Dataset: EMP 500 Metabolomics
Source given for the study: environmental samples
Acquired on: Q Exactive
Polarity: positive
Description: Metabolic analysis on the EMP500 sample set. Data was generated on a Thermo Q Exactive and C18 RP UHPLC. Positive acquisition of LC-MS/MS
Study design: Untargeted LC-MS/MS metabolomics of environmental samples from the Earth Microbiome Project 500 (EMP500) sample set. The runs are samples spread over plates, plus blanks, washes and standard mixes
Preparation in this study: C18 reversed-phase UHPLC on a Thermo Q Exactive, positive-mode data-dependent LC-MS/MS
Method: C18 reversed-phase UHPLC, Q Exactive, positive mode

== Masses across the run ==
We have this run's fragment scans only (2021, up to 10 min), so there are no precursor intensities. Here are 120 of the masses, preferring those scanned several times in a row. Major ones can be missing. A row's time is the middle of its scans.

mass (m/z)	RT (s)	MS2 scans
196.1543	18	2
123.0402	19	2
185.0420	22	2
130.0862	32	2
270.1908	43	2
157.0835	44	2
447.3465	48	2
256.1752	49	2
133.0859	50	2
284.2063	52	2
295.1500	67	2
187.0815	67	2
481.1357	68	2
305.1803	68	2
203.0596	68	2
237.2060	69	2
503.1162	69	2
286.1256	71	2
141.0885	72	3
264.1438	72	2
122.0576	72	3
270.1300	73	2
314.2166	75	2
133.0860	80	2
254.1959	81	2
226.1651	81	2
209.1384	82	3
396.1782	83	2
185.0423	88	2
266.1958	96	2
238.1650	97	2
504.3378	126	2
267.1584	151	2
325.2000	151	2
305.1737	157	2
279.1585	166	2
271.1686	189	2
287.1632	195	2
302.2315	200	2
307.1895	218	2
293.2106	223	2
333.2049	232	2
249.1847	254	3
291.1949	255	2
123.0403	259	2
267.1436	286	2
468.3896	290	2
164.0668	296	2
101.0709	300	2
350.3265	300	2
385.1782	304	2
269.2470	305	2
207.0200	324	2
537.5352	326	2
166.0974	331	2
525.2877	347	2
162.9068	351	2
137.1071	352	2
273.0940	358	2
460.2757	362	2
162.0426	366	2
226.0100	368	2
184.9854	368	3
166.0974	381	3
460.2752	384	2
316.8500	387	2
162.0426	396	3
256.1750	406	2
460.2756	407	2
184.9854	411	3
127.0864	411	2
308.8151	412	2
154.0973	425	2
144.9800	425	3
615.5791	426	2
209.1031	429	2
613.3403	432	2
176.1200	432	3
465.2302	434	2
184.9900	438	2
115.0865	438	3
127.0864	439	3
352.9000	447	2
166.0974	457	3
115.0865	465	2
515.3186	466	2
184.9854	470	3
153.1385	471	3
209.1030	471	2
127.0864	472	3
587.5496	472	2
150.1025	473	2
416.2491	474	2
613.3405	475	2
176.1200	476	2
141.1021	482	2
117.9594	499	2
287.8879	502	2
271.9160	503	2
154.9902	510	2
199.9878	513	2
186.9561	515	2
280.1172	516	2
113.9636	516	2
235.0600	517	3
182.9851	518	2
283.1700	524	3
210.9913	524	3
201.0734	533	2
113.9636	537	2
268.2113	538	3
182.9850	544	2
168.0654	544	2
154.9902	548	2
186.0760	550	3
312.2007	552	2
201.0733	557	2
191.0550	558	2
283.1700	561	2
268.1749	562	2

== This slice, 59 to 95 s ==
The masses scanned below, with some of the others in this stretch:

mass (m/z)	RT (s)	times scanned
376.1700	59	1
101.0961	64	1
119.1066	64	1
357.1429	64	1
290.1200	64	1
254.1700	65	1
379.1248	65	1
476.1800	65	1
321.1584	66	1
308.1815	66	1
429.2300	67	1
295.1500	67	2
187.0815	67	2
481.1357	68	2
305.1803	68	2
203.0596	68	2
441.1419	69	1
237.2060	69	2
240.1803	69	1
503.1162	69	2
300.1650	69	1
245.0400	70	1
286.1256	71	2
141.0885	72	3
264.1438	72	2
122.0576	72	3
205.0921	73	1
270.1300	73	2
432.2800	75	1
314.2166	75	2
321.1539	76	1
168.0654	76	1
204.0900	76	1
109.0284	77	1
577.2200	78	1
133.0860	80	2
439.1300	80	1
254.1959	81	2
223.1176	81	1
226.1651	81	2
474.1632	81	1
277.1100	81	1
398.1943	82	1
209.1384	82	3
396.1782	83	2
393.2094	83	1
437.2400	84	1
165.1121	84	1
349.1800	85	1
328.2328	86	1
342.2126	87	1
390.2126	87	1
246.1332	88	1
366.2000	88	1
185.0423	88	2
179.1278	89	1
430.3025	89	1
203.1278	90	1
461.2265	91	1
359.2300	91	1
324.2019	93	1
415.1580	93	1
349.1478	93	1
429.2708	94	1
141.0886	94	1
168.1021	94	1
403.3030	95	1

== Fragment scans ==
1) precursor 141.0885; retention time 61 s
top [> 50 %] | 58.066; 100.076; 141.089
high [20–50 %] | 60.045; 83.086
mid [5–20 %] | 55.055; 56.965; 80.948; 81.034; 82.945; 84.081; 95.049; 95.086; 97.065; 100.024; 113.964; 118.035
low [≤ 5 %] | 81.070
Composition C6H14NaO2+; not identified further. This ion alone may not settle the call. Much of the strong signal is not assigned to this ion.

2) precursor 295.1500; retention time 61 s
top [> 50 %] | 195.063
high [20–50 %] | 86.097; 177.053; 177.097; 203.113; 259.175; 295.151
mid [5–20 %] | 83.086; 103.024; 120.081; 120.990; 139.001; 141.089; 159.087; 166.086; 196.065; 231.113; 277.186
Ion formula probably C11H23N2O7+. This spectrum alone may not be enough to confirm it.

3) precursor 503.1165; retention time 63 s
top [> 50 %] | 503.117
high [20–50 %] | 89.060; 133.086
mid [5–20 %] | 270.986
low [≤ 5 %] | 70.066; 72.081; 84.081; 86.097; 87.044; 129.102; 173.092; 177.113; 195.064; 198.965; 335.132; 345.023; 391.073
By mass alone: 129.102 C6H13N2O+, 89.060 C4H9O2+, 86.097 C5H12N+, 84.081 C5H10N+, 70.066 C4H8N+. Ranked ion formulas (unconfirmed): C18H24N4O11P+, score 0.42.

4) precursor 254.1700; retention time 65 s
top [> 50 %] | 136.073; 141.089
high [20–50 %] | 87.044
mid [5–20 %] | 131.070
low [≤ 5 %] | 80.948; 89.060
Unknown.

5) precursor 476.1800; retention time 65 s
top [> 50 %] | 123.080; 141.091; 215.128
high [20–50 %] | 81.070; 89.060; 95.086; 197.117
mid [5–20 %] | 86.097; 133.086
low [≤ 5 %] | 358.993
By mass alone: 141.091 C8H13O2+, 123.080 C8H11O+, 95.086 C7H11+, 89.060 C4H9O2+, 81.070 C6H9+.

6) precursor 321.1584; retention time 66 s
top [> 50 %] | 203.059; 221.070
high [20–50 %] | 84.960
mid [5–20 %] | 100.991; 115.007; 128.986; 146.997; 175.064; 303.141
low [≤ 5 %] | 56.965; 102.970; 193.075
Likely calcium adduct ion: CaC13H29O6+. (p = 0.55)

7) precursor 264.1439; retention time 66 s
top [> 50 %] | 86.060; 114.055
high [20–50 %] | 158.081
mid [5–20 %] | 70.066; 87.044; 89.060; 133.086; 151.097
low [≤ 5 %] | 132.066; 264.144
Peaks explained: 114.055 C5H8NO2+, 86.060 C4H8NO+. C11H22NO6+; most likely C11H21NO6 as [M+H]+. No structure assigned. (p = 0.97) Class: Carboxylic acids and derivatives.

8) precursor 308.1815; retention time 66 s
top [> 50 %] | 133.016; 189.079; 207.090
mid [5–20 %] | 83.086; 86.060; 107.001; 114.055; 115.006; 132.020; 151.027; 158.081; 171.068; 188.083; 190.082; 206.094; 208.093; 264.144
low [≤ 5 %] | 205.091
By mass alone: 158.081 C7H12NO3+, 114.055 C5H8NO2+, 86.060 C4H8NO+, 83.086 C6H11+.

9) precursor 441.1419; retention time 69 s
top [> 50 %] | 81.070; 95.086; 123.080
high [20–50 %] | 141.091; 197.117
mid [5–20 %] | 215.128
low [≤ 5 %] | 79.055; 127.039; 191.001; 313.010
By mass alone: 141.091 C8H13O2+, 123.080 C8H11O+, 95.086 C7H11+, 81.070 C6H9+.

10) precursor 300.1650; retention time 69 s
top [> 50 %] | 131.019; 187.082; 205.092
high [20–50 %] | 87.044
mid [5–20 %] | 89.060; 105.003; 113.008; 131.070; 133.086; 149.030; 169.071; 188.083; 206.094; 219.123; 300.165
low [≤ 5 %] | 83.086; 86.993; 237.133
Ion formula probably C11H26NO8+. A better scan would help confirm this.

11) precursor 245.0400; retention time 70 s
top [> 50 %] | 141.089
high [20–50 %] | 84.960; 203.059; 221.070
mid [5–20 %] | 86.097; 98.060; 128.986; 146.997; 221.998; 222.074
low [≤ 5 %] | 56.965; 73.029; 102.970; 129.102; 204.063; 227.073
Unassigned.

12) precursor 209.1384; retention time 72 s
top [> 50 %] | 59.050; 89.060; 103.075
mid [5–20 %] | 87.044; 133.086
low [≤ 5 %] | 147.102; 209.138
Fragments: 103.075 C5H11O2+, 89.060 C4H9O2+, 87.044 C4H7O2+, 59.050 C3H7O+. Composition C9H21O5+; not identified further. (p = 1.00) Class: Organooxygen compounds.

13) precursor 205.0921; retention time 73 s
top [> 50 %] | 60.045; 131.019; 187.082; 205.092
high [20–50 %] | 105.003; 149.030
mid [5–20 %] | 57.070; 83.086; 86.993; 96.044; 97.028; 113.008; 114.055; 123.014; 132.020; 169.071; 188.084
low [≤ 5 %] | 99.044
Neutral losses: H2O to 187.082, 2 H2O to 169.071, C4H8 to 149.030. By mass alone: 60.045 C2H6NO+.

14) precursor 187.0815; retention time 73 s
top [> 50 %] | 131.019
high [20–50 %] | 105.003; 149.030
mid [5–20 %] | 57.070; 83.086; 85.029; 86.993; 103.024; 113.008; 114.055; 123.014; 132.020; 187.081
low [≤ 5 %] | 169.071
Neutral losses: C4H8 to 131.019. By mass alone: 114.055 C5H8NO2+.

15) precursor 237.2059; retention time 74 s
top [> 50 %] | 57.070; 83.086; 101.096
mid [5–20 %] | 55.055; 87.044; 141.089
Fragment formulas: 101.096 C6H13O+, 83.086 C6H11+, 57.070 C4H9+. Composition C12H29O4+; not identified further. (p = 0.97) Class: Organooxygen compounds.

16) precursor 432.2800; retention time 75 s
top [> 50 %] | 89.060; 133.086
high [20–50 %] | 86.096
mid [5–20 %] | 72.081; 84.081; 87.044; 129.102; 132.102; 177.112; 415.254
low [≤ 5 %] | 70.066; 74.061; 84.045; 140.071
Assigned ions: 415.254 C18H39O10+, 177.112 C8H17O4+, 89.060 C4H9O2+. Composition C18H42NO10+; not identified further. (p = 1.00) Class: Organooxygen compounds.

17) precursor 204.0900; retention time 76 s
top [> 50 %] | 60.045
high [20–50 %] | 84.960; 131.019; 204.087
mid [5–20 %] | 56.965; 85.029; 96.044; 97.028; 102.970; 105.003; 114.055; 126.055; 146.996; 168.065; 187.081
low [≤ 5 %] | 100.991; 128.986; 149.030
By mass alone: 96.044 C5H6NO+, 60.045 C2H6NO+.

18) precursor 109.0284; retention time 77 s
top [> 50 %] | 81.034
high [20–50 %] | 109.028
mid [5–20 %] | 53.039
Assigned ions: 81.034 C5H5O+, 53.039 C4H5+. Composition C6H5O2+; not identified further. (p = 1.00).
Chance of each structure: 1,4-benzoquinone, O=C1C=CC(=O)C=C1 as [M+H]+, p=0.27 | 5-Hydroxymethyl-2-furancarboxaldehyde, O=Cc1ccc(CO)o1 as [M+H-H2O]+, p=0.10 | 1,2-Benzoquinone, O=C1C=CC=CC1=O as [M+H]+, p=0.06 | not listed, p=0.57

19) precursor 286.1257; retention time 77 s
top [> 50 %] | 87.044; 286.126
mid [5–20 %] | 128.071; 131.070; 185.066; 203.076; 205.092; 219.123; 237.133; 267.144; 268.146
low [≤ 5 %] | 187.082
Appears at about the same time as scan 7, and the two masses fit one molecule, C11H21NO6, as [M+H]+ there and [M+Na]+ here. So this ion is probably C11H21NNaO6+.

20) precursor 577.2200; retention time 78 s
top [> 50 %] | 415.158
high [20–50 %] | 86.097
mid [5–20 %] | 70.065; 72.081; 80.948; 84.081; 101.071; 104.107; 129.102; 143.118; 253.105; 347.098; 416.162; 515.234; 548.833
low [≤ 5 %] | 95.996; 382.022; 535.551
By mass alone: 101.071 C4H9N2O+, 86.097 C5H12N+, 84.081 C5H10N+, 72.081 C4H10N+, 70.065 C4H8N+.

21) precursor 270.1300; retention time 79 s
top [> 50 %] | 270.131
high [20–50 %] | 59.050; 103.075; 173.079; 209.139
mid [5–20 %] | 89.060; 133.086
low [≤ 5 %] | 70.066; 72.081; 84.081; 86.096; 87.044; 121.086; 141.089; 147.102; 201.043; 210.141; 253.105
Neutral losses: C5H7NO3 to 141.089. By mass alone: 147.102 C7H15O3+, 103.075 C5H11O2+, 89.060 C4H9O2+, 87.044 C4H7O2+, 59.050 C3H7O+.

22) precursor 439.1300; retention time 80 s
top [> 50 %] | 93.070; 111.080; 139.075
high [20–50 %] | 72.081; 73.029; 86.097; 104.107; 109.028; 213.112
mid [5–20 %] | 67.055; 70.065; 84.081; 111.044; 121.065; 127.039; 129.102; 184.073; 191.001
By mass alone: 104.107 C5H14NO+, 93.070 C7H9+, 86.097 C5H12N+, 73.029 C3H5O2+, 72.081 C4H10N+. Ranked ion formulas (unconfirmed): C23H20FN2O6+, score 0.09.

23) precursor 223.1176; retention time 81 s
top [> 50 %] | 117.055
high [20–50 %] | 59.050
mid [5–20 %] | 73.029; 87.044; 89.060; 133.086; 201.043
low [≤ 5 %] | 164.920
Assigned ions: 117.055 C5H9O3+, 89.060 C4H9O2+, 73.029 C3H5O2+, 59.050 C3H7O+. C9H19O6+; most likely C9H18O6 as [M+H]+. No structure assigned. (p = 0.97).
Chance of each structure for C9H18O6 [M+H]+: methyl 2-[2-[2-(2-hydroxyethoxy)ethoxy]ethoxy]acetate, COC(=O)COCCOCCOCCO, p=0.09 | 2-[2-(2-hydroxyethoxy)ethoxy]ethyl 2-methoxyacetate, COCC(=O)OCCOCCOCCO, p=0.04 | not listed, p=0.87

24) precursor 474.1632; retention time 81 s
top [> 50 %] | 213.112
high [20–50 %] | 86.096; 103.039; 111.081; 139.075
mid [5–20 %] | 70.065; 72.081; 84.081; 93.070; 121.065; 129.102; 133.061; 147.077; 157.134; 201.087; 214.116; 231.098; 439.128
By mass alone: 111.081 C7H11O+, 103.039 C4H7O3+, 86.096 C5H12N+, 72.081 C4H10N+, 70.065 C4H8N+.

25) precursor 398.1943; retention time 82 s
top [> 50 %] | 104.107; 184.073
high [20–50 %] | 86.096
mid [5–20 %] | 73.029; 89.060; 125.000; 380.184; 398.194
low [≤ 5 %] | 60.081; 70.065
Assigned product ions: 184.073 C5H15NO4P+, 104.107 C5H14NO+, 86.096 C5H12N+. C16H33NO8P+; most likely C16H32NO8P as [M+H]+. No structure assigned. (p = 0.80). Class: Glycerophospholipids.
Chance of each structure for C16H32NO8P [M+H]+: CCCC(=O)OCC(COP(=O)([O-])OCC[N+](C)(C)C)OC(=O)CCC, p=0.16 | CCCCCC(=O)OCC(COP(=O)([O-])OCC[N+](C)(C)C)OC(C)=O, p=0.07 | not listed, p=0.77

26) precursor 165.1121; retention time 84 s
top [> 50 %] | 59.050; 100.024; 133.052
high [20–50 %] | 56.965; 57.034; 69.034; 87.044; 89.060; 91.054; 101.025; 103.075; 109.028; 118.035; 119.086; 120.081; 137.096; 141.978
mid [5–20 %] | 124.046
By mass alone: 120.081 C8H10N+, 103.075 C5H11O2+, 89.060 C4H9O2+, 59.050 C3H7O+.

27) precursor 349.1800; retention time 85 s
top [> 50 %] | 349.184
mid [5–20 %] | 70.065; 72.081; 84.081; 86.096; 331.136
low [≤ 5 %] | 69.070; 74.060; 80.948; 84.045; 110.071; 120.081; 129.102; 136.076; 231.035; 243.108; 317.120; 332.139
By mass alone: 129.102 C6H13N2O+, 86.096 C5H12N+, 84.081 C5H10N+, 72.081 C4H10N+, 70.065 C4H8N+.

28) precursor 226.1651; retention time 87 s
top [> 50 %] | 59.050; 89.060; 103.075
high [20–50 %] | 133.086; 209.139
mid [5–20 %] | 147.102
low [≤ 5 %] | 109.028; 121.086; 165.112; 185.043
Neutral losses: NH3 to 209.139. Fragments: 209.139 C9H21O5+, 147.102 C7H15O3+, 121.086 C5H13O3+, 103.075 C5H11O2+, 89.060 C4H9O2+, 59.050 C3H7O+. Likely COCCOCCOCCOCCO (C9H20O5, [M+NH4]+). (p = 0.77). Class: Organooxygen compounds.
Chance of each structure for C9H20O5 [M+NH4]+: COCCOCCOCCOCCO, p=0.77 | not listed, p=0.23

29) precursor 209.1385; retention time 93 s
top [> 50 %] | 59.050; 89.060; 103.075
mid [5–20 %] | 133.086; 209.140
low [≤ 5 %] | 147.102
Elutes with scan 28, and together they fit one molecule, C9H20O5, as [M+NH4]+ there and [M+H]+ here. Fragment formulas: 147.102 C7H15O3+, 103.075 C5H11O2+, 89.060 C4H9O2+, 59.050 C3H7O+. Likely COCCOCCOCCOCCO (C9H20O5, [M+H]+). (p = 0.82). Class: Organooxygen compounds.
Chance of each structure for C9H20O5 [M+H]+: COCCOCCOCCOCCO, p=0.82 | not listed, p=0.18

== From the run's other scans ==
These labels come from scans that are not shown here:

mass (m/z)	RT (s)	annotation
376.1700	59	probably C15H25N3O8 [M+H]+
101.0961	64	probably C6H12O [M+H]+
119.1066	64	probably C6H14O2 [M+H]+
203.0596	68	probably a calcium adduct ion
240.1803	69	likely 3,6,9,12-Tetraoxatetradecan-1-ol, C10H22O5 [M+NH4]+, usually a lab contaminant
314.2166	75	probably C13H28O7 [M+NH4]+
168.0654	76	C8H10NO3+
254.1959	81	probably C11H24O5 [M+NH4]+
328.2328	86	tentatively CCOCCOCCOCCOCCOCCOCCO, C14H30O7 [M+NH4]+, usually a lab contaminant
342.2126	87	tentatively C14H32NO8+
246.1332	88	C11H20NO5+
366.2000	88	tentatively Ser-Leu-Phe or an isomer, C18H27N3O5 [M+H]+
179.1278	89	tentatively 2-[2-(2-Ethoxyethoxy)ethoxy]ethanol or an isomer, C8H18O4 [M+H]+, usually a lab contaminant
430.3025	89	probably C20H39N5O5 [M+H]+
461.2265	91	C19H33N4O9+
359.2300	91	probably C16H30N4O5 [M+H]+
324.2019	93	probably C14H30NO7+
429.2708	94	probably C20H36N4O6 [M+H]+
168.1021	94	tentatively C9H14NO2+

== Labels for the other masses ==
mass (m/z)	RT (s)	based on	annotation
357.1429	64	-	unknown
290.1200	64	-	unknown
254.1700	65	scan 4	unknown
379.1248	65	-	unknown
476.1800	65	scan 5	unknown
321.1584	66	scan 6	probably a calcium adduct ion
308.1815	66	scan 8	unknown
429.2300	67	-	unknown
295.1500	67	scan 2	tentatively C11H23N2O7+
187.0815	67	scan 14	unknown
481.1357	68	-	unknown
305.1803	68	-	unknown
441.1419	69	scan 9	unknown
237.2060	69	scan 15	C12H29O4+
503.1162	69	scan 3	unknown
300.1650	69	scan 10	tentatively C11H26NO8+
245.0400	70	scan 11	unknown
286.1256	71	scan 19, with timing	probably [M+Na]+ of the molecule that gives 264.1438 (C11H21NO6)
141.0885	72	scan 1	probably C6H14NaO2+ (the spectrum may be mixed)
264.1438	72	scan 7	probably C11H21NO6 [M+H]+
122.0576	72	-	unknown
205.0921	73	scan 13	unknown
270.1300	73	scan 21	unknown
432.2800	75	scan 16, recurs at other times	C18H42NO10+ (perhaps background, or a peak's tail)
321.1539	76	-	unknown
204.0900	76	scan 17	unknown
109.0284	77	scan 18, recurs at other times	C6H5O2+ (perhaps background, or a peak's tail)
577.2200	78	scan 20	unknown
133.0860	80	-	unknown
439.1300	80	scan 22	unknown
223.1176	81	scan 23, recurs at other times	probably C9H18O6 [M+H]+ (perhaps background, or a peak's tail)
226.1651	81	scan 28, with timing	probably [M+NH4]+ of the molecule that gives 209.1384 (likely COCCOCCOCCOCCO), usually a lab contaminant
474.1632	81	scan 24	unknown
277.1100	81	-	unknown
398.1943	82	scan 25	probably C16H32NO8P [M+H]+
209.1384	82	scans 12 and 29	likely COCCOCCOCCOCCO, C9H20O5 [M+H]+, usually a lab contaminant
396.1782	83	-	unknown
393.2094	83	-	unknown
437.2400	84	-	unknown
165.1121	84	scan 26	unknown
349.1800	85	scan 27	unknown
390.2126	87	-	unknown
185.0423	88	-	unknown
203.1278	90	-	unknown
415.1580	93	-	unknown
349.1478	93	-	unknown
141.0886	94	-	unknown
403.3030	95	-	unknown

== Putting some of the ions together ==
- At 72 s, 2 masses probably come from one molecule, C11H21NO6: 264.1438 [M+H]+ and 286.1256 [M+Na]+.
- At 82 s, 2 masses probably come from one molecule, likely COCCOCCOCCOCCO (C9H20O5), usually a lab contaminant: 209.1384 [M+H]+ and 226.1651 [M+NH4]+.